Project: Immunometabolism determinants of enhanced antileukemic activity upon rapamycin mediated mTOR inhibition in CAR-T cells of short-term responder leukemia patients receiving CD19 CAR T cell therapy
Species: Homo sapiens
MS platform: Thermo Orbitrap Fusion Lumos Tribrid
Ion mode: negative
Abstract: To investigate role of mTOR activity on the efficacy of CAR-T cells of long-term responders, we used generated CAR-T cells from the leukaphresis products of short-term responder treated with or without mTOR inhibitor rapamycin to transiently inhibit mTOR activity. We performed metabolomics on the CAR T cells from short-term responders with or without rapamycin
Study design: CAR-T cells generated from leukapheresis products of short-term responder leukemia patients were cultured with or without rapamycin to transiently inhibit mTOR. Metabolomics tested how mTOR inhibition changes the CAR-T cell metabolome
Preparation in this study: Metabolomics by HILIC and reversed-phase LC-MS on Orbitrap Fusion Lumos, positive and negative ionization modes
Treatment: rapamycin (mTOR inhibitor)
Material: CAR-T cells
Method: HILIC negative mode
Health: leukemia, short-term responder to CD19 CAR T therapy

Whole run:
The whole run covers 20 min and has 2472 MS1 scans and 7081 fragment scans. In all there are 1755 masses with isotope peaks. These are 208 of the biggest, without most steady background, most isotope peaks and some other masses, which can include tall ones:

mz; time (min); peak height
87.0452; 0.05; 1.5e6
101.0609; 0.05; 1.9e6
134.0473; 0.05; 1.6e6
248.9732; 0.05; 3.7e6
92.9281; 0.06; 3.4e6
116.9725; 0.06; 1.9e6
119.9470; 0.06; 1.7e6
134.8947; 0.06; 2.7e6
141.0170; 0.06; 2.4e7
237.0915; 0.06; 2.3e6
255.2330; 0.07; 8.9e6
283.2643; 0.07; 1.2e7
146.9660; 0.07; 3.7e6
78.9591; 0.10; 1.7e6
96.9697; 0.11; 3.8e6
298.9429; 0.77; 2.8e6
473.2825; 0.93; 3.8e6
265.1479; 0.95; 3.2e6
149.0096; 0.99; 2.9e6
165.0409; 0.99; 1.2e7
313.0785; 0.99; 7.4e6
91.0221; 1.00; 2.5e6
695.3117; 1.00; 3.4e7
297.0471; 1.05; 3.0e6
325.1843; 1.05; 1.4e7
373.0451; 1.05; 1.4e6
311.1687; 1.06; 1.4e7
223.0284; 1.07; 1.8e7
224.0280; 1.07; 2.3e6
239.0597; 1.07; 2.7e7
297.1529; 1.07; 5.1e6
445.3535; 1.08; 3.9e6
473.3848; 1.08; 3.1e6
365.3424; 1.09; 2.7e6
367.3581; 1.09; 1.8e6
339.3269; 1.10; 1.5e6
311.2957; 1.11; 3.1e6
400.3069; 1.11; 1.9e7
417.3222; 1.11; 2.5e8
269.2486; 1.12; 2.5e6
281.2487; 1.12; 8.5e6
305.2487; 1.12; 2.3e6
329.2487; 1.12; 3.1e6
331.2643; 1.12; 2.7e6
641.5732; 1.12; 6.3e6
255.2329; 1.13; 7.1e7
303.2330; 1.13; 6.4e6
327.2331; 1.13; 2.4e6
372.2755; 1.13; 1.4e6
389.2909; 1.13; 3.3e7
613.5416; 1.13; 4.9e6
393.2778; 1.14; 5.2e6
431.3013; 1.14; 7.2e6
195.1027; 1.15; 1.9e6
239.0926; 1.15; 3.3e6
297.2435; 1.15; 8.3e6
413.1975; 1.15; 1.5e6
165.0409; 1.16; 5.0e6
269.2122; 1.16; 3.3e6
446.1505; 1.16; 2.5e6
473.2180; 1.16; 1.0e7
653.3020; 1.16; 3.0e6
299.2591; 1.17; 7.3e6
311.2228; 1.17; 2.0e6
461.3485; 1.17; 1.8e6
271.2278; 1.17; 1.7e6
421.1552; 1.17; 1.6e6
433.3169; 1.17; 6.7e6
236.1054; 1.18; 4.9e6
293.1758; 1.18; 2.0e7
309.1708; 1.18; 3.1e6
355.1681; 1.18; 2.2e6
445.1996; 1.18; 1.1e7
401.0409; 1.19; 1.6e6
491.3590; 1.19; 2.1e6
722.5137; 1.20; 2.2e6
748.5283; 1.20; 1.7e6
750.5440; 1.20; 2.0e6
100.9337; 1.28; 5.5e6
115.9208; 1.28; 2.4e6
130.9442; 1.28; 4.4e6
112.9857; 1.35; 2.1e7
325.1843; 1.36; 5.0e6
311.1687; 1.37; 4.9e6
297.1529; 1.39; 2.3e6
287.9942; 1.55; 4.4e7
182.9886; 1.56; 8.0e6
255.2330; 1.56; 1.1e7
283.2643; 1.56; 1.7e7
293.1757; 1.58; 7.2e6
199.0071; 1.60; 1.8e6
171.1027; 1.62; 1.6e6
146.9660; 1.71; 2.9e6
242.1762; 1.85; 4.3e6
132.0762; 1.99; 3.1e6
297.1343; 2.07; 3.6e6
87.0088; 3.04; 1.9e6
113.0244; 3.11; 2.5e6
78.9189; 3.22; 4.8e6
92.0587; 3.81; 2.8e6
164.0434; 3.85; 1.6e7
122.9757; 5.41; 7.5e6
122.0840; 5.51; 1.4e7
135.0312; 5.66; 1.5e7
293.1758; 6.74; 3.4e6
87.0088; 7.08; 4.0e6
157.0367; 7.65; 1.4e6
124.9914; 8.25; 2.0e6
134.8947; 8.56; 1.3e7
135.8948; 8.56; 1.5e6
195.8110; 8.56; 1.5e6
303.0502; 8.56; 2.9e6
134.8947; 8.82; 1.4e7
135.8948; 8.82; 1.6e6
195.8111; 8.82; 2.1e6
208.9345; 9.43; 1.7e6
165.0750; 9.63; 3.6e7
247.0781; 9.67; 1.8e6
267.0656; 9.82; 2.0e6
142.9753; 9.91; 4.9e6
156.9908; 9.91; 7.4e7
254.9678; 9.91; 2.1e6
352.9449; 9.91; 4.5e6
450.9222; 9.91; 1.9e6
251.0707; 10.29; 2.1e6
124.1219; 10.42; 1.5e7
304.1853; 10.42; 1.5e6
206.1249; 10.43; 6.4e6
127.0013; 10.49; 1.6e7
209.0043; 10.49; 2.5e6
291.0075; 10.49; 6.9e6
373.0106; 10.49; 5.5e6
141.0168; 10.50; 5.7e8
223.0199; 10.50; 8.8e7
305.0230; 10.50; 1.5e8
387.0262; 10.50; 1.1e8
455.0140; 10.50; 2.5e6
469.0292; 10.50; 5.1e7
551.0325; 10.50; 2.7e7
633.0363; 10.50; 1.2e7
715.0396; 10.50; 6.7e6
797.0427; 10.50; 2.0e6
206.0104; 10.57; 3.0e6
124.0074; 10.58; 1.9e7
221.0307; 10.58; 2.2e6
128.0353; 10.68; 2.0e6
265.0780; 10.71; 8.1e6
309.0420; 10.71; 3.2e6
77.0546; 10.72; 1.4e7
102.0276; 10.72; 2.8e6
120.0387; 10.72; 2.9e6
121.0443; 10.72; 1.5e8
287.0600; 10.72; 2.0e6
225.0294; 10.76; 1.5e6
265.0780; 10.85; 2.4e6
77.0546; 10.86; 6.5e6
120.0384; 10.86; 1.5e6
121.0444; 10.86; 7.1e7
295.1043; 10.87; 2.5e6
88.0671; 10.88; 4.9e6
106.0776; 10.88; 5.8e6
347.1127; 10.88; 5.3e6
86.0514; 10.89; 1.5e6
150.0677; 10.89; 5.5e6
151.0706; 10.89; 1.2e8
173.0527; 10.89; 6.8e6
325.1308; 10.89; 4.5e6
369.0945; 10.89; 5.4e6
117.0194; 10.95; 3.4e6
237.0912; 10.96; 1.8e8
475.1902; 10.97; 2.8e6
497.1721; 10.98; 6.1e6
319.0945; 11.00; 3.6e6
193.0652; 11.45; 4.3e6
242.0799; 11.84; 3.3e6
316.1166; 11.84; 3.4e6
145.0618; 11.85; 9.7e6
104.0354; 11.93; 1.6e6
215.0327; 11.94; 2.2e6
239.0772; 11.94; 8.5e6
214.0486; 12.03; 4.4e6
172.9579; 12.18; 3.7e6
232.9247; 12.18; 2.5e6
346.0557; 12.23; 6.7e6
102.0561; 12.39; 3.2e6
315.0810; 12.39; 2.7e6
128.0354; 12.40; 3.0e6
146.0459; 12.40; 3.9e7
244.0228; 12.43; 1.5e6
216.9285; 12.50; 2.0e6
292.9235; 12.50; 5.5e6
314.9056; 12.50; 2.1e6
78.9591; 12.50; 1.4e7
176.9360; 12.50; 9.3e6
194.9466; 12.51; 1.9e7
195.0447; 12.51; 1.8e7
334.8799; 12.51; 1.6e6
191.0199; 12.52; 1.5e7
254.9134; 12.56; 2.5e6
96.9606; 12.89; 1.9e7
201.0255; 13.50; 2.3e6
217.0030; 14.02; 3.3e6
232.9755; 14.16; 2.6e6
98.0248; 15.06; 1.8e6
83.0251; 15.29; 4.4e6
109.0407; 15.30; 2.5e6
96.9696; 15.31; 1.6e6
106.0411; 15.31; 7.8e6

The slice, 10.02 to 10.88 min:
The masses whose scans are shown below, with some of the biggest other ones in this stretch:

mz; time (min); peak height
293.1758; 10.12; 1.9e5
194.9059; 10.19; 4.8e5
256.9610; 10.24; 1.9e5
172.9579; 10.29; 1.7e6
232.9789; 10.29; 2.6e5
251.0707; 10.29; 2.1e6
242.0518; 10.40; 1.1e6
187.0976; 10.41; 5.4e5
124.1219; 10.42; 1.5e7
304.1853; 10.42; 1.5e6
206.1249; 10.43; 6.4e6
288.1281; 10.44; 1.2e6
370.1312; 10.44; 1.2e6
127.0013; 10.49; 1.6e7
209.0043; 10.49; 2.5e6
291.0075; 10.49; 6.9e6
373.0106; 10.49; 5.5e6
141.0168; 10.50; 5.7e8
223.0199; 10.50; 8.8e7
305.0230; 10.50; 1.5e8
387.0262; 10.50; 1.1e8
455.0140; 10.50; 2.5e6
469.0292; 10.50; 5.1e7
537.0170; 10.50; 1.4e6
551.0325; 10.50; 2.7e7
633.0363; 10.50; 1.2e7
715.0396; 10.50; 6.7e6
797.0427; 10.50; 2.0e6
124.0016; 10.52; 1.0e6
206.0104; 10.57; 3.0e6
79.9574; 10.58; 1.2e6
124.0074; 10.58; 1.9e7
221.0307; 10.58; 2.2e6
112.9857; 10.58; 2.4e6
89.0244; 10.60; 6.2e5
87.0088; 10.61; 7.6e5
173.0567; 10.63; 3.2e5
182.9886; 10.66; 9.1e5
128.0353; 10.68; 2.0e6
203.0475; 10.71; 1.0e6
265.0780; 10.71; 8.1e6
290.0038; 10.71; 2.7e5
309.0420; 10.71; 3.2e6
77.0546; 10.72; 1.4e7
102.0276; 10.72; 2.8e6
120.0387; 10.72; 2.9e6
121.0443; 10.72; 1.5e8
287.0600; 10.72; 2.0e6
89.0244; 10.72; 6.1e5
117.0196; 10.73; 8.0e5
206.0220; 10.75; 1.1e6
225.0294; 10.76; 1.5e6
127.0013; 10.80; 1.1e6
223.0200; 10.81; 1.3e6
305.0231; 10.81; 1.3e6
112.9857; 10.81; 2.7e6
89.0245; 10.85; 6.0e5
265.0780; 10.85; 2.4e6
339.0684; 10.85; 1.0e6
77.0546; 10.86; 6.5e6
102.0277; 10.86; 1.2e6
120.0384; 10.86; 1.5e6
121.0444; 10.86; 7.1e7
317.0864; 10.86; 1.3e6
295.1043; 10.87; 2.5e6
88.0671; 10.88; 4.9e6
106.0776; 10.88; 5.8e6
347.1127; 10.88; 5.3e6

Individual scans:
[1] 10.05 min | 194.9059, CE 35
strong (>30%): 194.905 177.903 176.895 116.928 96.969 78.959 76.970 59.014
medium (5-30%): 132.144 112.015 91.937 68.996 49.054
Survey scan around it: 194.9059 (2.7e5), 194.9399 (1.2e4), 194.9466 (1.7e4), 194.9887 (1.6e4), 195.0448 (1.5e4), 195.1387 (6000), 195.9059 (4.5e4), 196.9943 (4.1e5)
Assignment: Reads as inorganic or metal-containing ion. Confidence 0.80.

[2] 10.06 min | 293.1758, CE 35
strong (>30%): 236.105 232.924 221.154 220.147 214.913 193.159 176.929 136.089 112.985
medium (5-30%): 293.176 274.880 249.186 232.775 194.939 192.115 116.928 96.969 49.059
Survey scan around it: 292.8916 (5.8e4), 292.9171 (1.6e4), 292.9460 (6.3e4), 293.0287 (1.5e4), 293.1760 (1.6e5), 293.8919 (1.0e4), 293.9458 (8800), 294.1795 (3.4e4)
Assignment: Ion C17H25O4-, likely [M-H]- of C17H26O4; structure open. Confidence 0.89. The spectrum may be mixed.
Ranked candidates for C17H26O4 [M-H]-: CC(C)(C)C1=CC(O)(CCC(=O)O)C=C(C(C)(C)C)C1=O 0.23 | 2-(3,5-ditert-butyl-4-hydroxyphenoxy)propanoic acid, CC(Oc1cc(C(C)(C)C)c(O)c(C(C)(C)C)c1)C(=O)O 0.06 | something else 0.71
Peak formulas, by exact mass: m/z 136.089 C9H12O-• | m/z 192.115 C12H16O2-• | m/z 193.159 C13H21O- | m/z 220.147 C14H20O2-• | m/z 221.154 C14H21O2- (C3H4O2 lost) | m/z 236.105 C13H16O4-• | m/z 249.186 C16H25O2- (CO2 lost) | m/z 293.176 C17H25O4- precursor

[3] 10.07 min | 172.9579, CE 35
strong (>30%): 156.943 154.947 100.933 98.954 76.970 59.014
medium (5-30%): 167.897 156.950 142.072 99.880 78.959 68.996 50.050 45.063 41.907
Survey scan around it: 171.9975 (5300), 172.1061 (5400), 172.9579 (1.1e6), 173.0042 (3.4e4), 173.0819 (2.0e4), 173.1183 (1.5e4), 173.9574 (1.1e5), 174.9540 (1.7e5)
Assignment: Reads as inorganic or metal-containing ion. Confidence 0.80.

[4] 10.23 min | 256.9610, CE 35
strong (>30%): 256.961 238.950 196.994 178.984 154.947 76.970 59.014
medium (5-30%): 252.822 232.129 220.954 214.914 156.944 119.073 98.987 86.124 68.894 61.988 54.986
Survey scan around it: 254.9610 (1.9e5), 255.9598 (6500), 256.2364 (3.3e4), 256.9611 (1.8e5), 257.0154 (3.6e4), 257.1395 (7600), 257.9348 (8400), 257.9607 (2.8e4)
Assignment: Reads as inorganic or metal-containing ion. Confidence 0.80.

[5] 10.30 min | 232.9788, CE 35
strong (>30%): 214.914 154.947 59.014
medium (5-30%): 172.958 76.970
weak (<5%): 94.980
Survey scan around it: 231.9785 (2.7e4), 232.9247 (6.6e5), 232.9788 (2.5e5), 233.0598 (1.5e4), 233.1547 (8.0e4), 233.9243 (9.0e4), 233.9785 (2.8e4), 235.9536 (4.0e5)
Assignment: Reads as inorganic or metal-containing ion. Confidence 0.80. The spectrum may be mixed.

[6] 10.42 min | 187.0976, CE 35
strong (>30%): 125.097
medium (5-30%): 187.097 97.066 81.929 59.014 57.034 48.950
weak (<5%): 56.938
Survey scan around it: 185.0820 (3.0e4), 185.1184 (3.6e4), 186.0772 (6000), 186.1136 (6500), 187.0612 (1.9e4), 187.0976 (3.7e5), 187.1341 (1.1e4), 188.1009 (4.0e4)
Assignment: [M-H]- of C9H16O4, probably Azelaic acid, O=C(O)CCCCCCCC(=O)O. Confidence 0.88. Class: Fatty Acyls.
Ranked candidates for C9H16O4 [M-H]-: Azelaic acid, O=C(O)CCCCCCCC(=O)O 0.88 | something else 0.12
Peak formulas, by exact mass: m/z 57.034 C3H5O- | m/z 59.014 C2H3O2- acetate or sugar cross-ring ion | m/z 97.066 C6H9O- (C3H6O3 lost) | m/z 125.097 C8H13O- (CH2O3 lost) | m/z 187.097 C9H15O4- precursor

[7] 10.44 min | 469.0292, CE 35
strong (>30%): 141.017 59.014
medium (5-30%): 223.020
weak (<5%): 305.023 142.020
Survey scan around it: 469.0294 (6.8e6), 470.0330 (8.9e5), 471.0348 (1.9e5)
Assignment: Probably not a sample metabolite as such: salt cluster ion, C12H18O12Na5-. Confidence 0.92.

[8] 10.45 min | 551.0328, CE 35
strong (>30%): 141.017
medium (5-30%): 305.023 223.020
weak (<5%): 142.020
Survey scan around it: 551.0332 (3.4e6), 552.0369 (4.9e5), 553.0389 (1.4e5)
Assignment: Probably not a sample metabolite as such: salt cluster ion, C14H21O14Na6-. Confidence 0.94.

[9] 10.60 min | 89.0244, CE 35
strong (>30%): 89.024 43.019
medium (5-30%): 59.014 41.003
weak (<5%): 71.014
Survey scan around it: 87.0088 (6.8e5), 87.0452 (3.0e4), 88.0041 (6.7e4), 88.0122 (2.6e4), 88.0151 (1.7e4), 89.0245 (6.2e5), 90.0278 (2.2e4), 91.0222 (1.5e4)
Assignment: Composition C3H5O3-; not identified further. Confidence 1.00.
Peak formulas, by exact mass: m/z 41.003 C2HO- (CH4O2 lost) | m/z 43.019 C2H3O- (CH2O2 lost) | m/z 59.014 C2H3O2- (CH2O lost) | m/z 89.024 C3H5O3- precursor

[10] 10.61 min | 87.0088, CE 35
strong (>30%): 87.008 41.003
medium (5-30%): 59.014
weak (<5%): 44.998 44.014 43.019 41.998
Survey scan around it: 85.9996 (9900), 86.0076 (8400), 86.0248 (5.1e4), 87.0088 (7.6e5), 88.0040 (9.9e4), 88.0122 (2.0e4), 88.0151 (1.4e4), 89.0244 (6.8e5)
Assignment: Composition C3H3O3-; not identified further. Confidence 1.00.
Peak formulas, by exact mass: m/z 41.003 C2HO- (CH2O2 lost) | m/z 59.014 C2H3O2- (CO lost) | m/z 87.008 C3H3O3- precursor

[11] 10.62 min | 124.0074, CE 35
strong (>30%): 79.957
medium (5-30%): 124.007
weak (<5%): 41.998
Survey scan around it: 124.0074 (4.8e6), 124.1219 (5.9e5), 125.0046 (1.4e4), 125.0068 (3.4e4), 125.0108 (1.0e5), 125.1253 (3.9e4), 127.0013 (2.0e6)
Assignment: [M-H]- of C2H7NO3S: Taurine, NCCS(=O)(=O)O. Confidence 0.94.
Ranked candidates for C2H7NO3S [M-H]-: Taurine, NCCS(=O)(=O)O 0.94 | something else 0.06
Peak formulas, by exact mass: m/z 41.998 CNO- | m/z 124.007 C2H6NO3S- precursor

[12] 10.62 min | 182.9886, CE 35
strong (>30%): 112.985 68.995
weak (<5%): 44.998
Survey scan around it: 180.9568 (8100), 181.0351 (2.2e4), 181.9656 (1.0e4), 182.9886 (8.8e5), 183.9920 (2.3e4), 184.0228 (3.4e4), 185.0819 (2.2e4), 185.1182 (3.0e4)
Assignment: Composition C3HF6O2-; not identified further. Confidence 0.98. Class: Organooxygen compounds.
Peak formulas, by exact mass: m/z 68.995 CF3- | m/z 112.985 C2F3O2- (CHF3 lost)

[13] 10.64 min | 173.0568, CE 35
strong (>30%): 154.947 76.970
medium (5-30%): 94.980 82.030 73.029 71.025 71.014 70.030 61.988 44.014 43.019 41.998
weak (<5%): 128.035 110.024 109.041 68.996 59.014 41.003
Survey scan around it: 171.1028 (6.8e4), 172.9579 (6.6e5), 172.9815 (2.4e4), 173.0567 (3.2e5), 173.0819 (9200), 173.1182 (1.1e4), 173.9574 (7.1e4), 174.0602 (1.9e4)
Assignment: Best ion formula, uncertain: C6H9N2O4-. Some main peaks are unassigned, so the spectrum may be mixed. The spectrum may be mixed.

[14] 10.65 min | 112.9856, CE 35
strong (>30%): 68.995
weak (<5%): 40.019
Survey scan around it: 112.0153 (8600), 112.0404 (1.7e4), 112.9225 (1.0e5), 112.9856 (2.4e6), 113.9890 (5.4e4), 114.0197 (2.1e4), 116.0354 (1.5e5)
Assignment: Composition C2F3O2-; not identified further. May be an in-source fragment. Confidence 1.00.
Peak formulas, by exact mass: m/z 68.995 CF3- (CO2 lost)

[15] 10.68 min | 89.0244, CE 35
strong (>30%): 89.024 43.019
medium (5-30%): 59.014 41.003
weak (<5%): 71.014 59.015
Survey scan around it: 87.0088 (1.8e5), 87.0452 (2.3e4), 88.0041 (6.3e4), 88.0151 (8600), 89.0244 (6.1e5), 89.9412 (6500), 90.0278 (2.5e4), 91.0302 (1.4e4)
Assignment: Composition C3H5O3-; not identified further. Confidence 1.00.
Peak formulas, by exact mass: m/z 41.003 C2HO- (CH4O2 lost) | m/z 43.019 C2H3O- (CH2O2 lost) | m/z 59.014 C2H3O2- (CH2O lost) | m/z 89.024 C3H5O3- precursor

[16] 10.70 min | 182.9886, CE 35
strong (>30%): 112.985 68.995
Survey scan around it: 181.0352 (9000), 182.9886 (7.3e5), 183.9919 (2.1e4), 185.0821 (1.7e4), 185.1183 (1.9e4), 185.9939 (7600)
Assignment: Composition C3HF6O2-; not identified further. Confidence 0.96. Class: Organooxygen compounds.
Peak formulas, by exact mass: m/z 68.995 CF3- | m/z 112.985 C2F3O2- (CHF3 lost)

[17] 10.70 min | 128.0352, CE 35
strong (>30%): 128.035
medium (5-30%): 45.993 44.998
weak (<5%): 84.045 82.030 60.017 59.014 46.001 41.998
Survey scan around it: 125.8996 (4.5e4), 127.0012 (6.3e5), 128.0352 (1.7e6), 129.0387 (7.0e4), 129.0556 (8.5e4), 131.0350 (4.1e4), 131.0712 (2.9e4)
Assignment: Composition C5H6NO3-; not identified further. Confidence 0.98.
Peak formulas, by exact mass: m/z 41.998 CNO- (C4H6O2 lost) | m/z 44.998 CHO2- (C4H5NO lost) | m/z 59.014 C2H3O2- (C3H3NO lost) | m/z 82.030 C4H4NO- (CH2O2 lost) | m/z 84.045 C4H6NO- (CO2 lost) | m/z 128.035 C5H6NO3- precursor

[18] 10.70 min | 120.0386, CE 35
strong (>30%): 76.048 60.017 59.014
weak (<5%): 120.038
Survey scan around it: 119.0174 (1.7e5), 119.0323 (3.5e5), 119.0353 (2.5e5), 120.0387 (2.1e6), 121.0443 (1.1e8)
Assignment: Precursor loses CO2 to 76.048, C2H4O2 to 60.017. Formula: undetermined. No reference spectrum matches.

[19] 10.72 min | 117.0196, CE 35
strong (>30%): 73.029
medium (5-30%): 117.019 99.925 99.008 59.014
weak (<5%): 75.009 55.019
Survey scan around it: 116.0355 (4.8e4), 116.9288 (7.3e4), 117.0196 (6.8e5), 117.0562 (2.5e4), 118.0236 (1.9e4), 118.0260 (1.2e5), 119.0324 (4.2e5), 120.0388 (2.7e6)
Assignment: Composition C4H5O4-; not identified further. Confidence 1.00.
Peak formulas, by exact mass: m/z 59.014 C2H3O2- (C2H2O2 lost) | m/z 73.029 C3H5O2- (CO2 lost) | m/z 99.008 C4H3O3- (H2O lost) | m/z 117.019 C4H5O4- precursor

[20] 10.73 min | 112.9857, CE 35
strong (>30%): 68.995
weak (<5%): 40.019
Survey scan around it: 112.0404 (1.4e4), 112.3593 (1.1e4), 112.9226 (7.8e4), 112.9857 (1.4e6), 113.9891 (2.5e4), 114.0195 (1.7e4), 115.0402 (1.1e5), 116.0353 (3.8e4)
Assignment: Composition C2F3O2-; not identified further. May be an in-source fragment. Confidence 1.00.
Peak formulas, by exact mass: m/z 68.995 CF3- (CO2 lost)

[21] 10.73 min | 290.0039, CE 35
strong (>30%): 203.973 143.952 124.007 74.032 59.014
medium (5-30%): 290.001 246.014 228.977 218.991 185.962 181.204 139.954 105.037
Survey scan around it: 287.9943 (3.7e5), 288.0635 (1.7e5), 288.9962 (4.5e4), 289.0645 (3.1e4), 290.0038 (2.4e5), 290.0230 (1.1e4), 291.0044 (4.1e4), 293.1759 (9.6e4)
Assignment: Precursor loses CO2 to 246.014. By mass alone: 59.014 C2H3O2-. Formula: undetermined. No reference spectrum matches.

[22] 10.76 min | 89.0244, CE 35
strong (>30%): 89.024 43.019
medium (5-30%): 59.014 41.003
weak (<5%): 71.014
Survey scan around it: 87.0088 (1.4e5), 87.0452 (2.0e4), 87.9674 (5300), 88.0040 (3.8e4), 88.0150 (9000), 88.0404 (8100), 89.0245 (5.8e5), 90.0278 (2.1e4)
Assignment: Composition C3H5O3-; not identified further. Confidence 1.00.
Peak formulas, by exact mass: m/z 41.003 C2HO- (CH4O2 lost) | m/z 43.019 C2H3O- (CH2O2 lost) | m/z 59.014 C2H3O2- (CH2O lost) | m/z 89.024 C3H5O3- precursor

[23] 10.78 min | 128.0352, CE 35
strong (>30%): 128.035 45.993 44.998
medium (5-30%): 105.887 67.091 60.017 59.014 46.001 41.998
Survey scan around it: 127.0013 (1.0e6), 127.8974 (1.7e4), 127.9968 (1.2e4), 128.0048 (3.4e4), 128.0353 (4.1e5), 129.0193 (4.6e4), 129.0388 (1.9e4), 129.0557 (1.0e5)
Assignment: Composition C5H6NO3-; not identified further. Confidence 0.98.
Peak formulas, by exact mass: m/z 41.998 CNO- (C4H6O2 lost) | m/z 44.998 CHO2- (C4H5NO lost) | m/z 59.014 C2H3O2- (C3H3NO lost) | m/z 128.035 C5H6NO3- precursor

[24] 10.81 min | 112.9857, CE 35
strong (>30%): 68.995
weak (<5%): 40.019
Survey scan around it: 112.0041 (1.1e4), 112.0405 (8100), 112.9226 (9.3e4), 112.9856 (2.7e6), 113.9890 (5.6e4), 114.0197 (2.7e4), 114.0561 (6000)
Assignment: Composition C2F3O2-; not identified further. Confidence 1.00. Class: Carboxylic acids and derivatives. May be an in-source fragment.
Peak formulas, by exact mass: m/z 68.995 CF3- (CO2 lost)

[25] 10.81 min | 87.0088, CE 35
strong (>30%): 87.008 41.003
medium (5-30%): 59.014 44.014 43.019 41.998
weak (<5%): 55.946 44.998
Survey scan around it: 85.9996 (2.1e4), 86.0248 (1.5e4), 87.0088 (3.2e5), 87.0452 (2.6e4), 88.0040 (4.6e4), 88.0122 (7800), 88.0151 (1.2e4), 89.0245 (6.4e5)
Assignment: Composition C3H3O3-; not identified further. Confidence 1.00.
Peak formulas, by exact mass: m/z 41.003 C2HO- (CH2O2 lost) | m/z 43.019 C2H3O- (CO2 lost) | m/z 44.998 CHO2- (C2H2O lost) | m/z 59.014 C2H3O2- (CO lost) | m/z 87.008 C3H3O3- precursor

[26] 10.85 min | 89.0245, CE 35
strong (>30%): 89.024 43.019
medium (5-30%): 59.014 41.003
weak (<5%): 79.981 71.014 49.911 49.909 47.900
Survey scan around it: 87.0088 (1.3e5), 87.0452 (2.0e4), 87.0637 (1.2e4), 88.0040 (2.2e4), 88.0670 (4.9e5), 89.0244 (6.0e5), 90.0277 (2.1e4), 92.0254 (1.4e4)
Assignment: Composition C3H5O3-; not identified further. Confidence 1.00.
Peak formulas, by exact mass: m/z 41.003 C2HO- (CH4O2 lost) | m/z 43.019 C2H3O- (CH2O2 lost) | m/z 59.014 C2H3O2- (CH2O lost) | m/z 89.024 C3H5O3- precursor

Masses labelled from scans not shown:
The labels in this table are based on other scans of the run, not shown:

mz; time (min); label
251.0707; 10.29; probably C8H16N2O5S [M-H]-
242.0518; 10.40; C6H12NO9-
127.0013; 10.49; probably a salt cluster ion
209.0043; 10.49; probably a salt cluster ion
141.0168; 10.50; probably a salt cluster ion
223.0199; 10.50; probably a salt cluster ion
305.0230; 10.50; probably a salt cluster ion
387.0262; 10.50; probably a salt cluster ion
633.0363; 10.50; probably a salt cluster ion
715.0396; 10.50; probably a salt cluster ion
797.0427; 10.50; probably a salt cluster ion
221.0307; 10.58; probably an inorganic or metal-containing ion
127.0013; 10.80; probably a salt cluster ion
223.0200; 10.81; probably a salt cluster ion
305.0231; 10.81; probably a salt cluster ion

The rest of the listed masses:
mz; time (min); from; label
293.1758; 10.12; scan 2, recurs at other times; probably C17H26O4 [M-H]- (the spectrum may be mixed) (perhaps background, or a peak's tail)
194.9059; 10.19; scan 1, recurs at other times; probably an inorganic or metal-containing ion (perhaps background, or a peak's tail)
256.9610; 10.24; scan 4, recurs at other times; probably an inorganic or metal-containing ion (perhaps background, or a peak's tail)
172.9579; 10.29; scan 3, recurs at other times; probably an inorganic or metal-containing ion (perhaps background, or a peak's tail)
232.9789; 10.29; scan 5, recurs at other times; probably an inorganic or metal-containing ion (perhaps background, or a peak's tail)
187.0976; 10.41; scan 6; likely Azelaic acid, C9H16O4 [M-H]-
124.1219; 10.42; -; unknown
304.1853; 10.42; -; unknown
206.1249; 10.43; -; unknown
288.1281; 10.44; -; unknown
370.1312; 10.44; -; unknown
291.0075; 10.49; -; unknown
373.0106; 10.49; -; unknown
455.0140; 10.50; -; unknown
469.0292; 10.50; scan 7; probably a salt cluster ion
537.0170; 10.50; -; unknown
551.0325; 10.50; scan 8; probably a salt cluster ion
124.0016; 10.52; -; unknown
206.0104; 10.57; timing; probably [M-H+CH3COONa]- of the molecule that gives 124.0074 (Taurine)
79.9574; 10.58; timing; probably an in-source fragment of the molecule that gives 124.0074 (Taurine)
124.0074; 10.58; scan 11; Taurine, C2H7NO3S [M-H]-
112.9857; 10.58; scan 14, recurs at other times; C2F3O2- (perhaps background, or a peak's tail)
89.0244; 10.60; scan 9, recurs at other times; C3H5O3- (perhaps background, or a peak's tail)
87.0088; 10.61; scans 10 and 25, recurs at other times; C3H3O3- (perhaps background, or a peak's tail)
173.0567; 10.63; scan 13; tentatively C6H9N2O4- (the spectrum may be mixed)
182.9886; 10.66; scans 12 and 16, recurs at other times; C3HF6O2- (perhaps background, or a peak's tail)
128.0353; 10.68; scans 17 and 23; C5H6NO3-
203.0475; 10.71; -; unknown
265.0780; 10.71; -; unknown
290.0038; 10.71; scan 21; unknown
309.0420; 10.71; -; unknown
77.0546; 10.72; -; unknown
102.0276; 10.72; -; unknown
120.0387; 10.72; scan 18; unknown
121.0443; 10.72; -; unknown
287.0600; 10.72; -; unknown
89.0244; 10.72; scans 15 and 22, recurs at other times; C3H5O3- (perhaps background, or a peak's tail)
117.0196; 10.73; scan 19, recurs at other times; C4H5O4- (perhaps background, or a peak's tail)
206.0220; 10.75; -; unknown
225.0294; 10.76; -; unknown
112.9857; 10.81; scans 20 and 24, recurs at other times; C2F3O2- (perhaps background, or a peak's tail)
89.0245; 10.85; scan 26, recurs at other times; C3H5O3- (perhaps background, or a peak's tail)
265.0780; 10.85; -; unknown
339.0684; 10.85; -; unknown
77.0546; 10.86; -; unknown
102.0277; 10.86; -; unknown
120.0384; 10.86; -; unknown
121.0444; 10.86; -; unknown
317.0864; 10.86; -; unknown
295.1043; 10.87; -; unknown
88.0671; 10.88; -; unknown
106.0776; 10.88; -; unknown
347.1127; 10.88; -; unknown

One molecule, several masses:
- At 10.58 min, 3 masses probably come from one molecule, Taurine (C2H7NO3S): 124.0074 [M-H]-, 206.0104 [M-H+CH3COONa]- and 79.9574 fragment.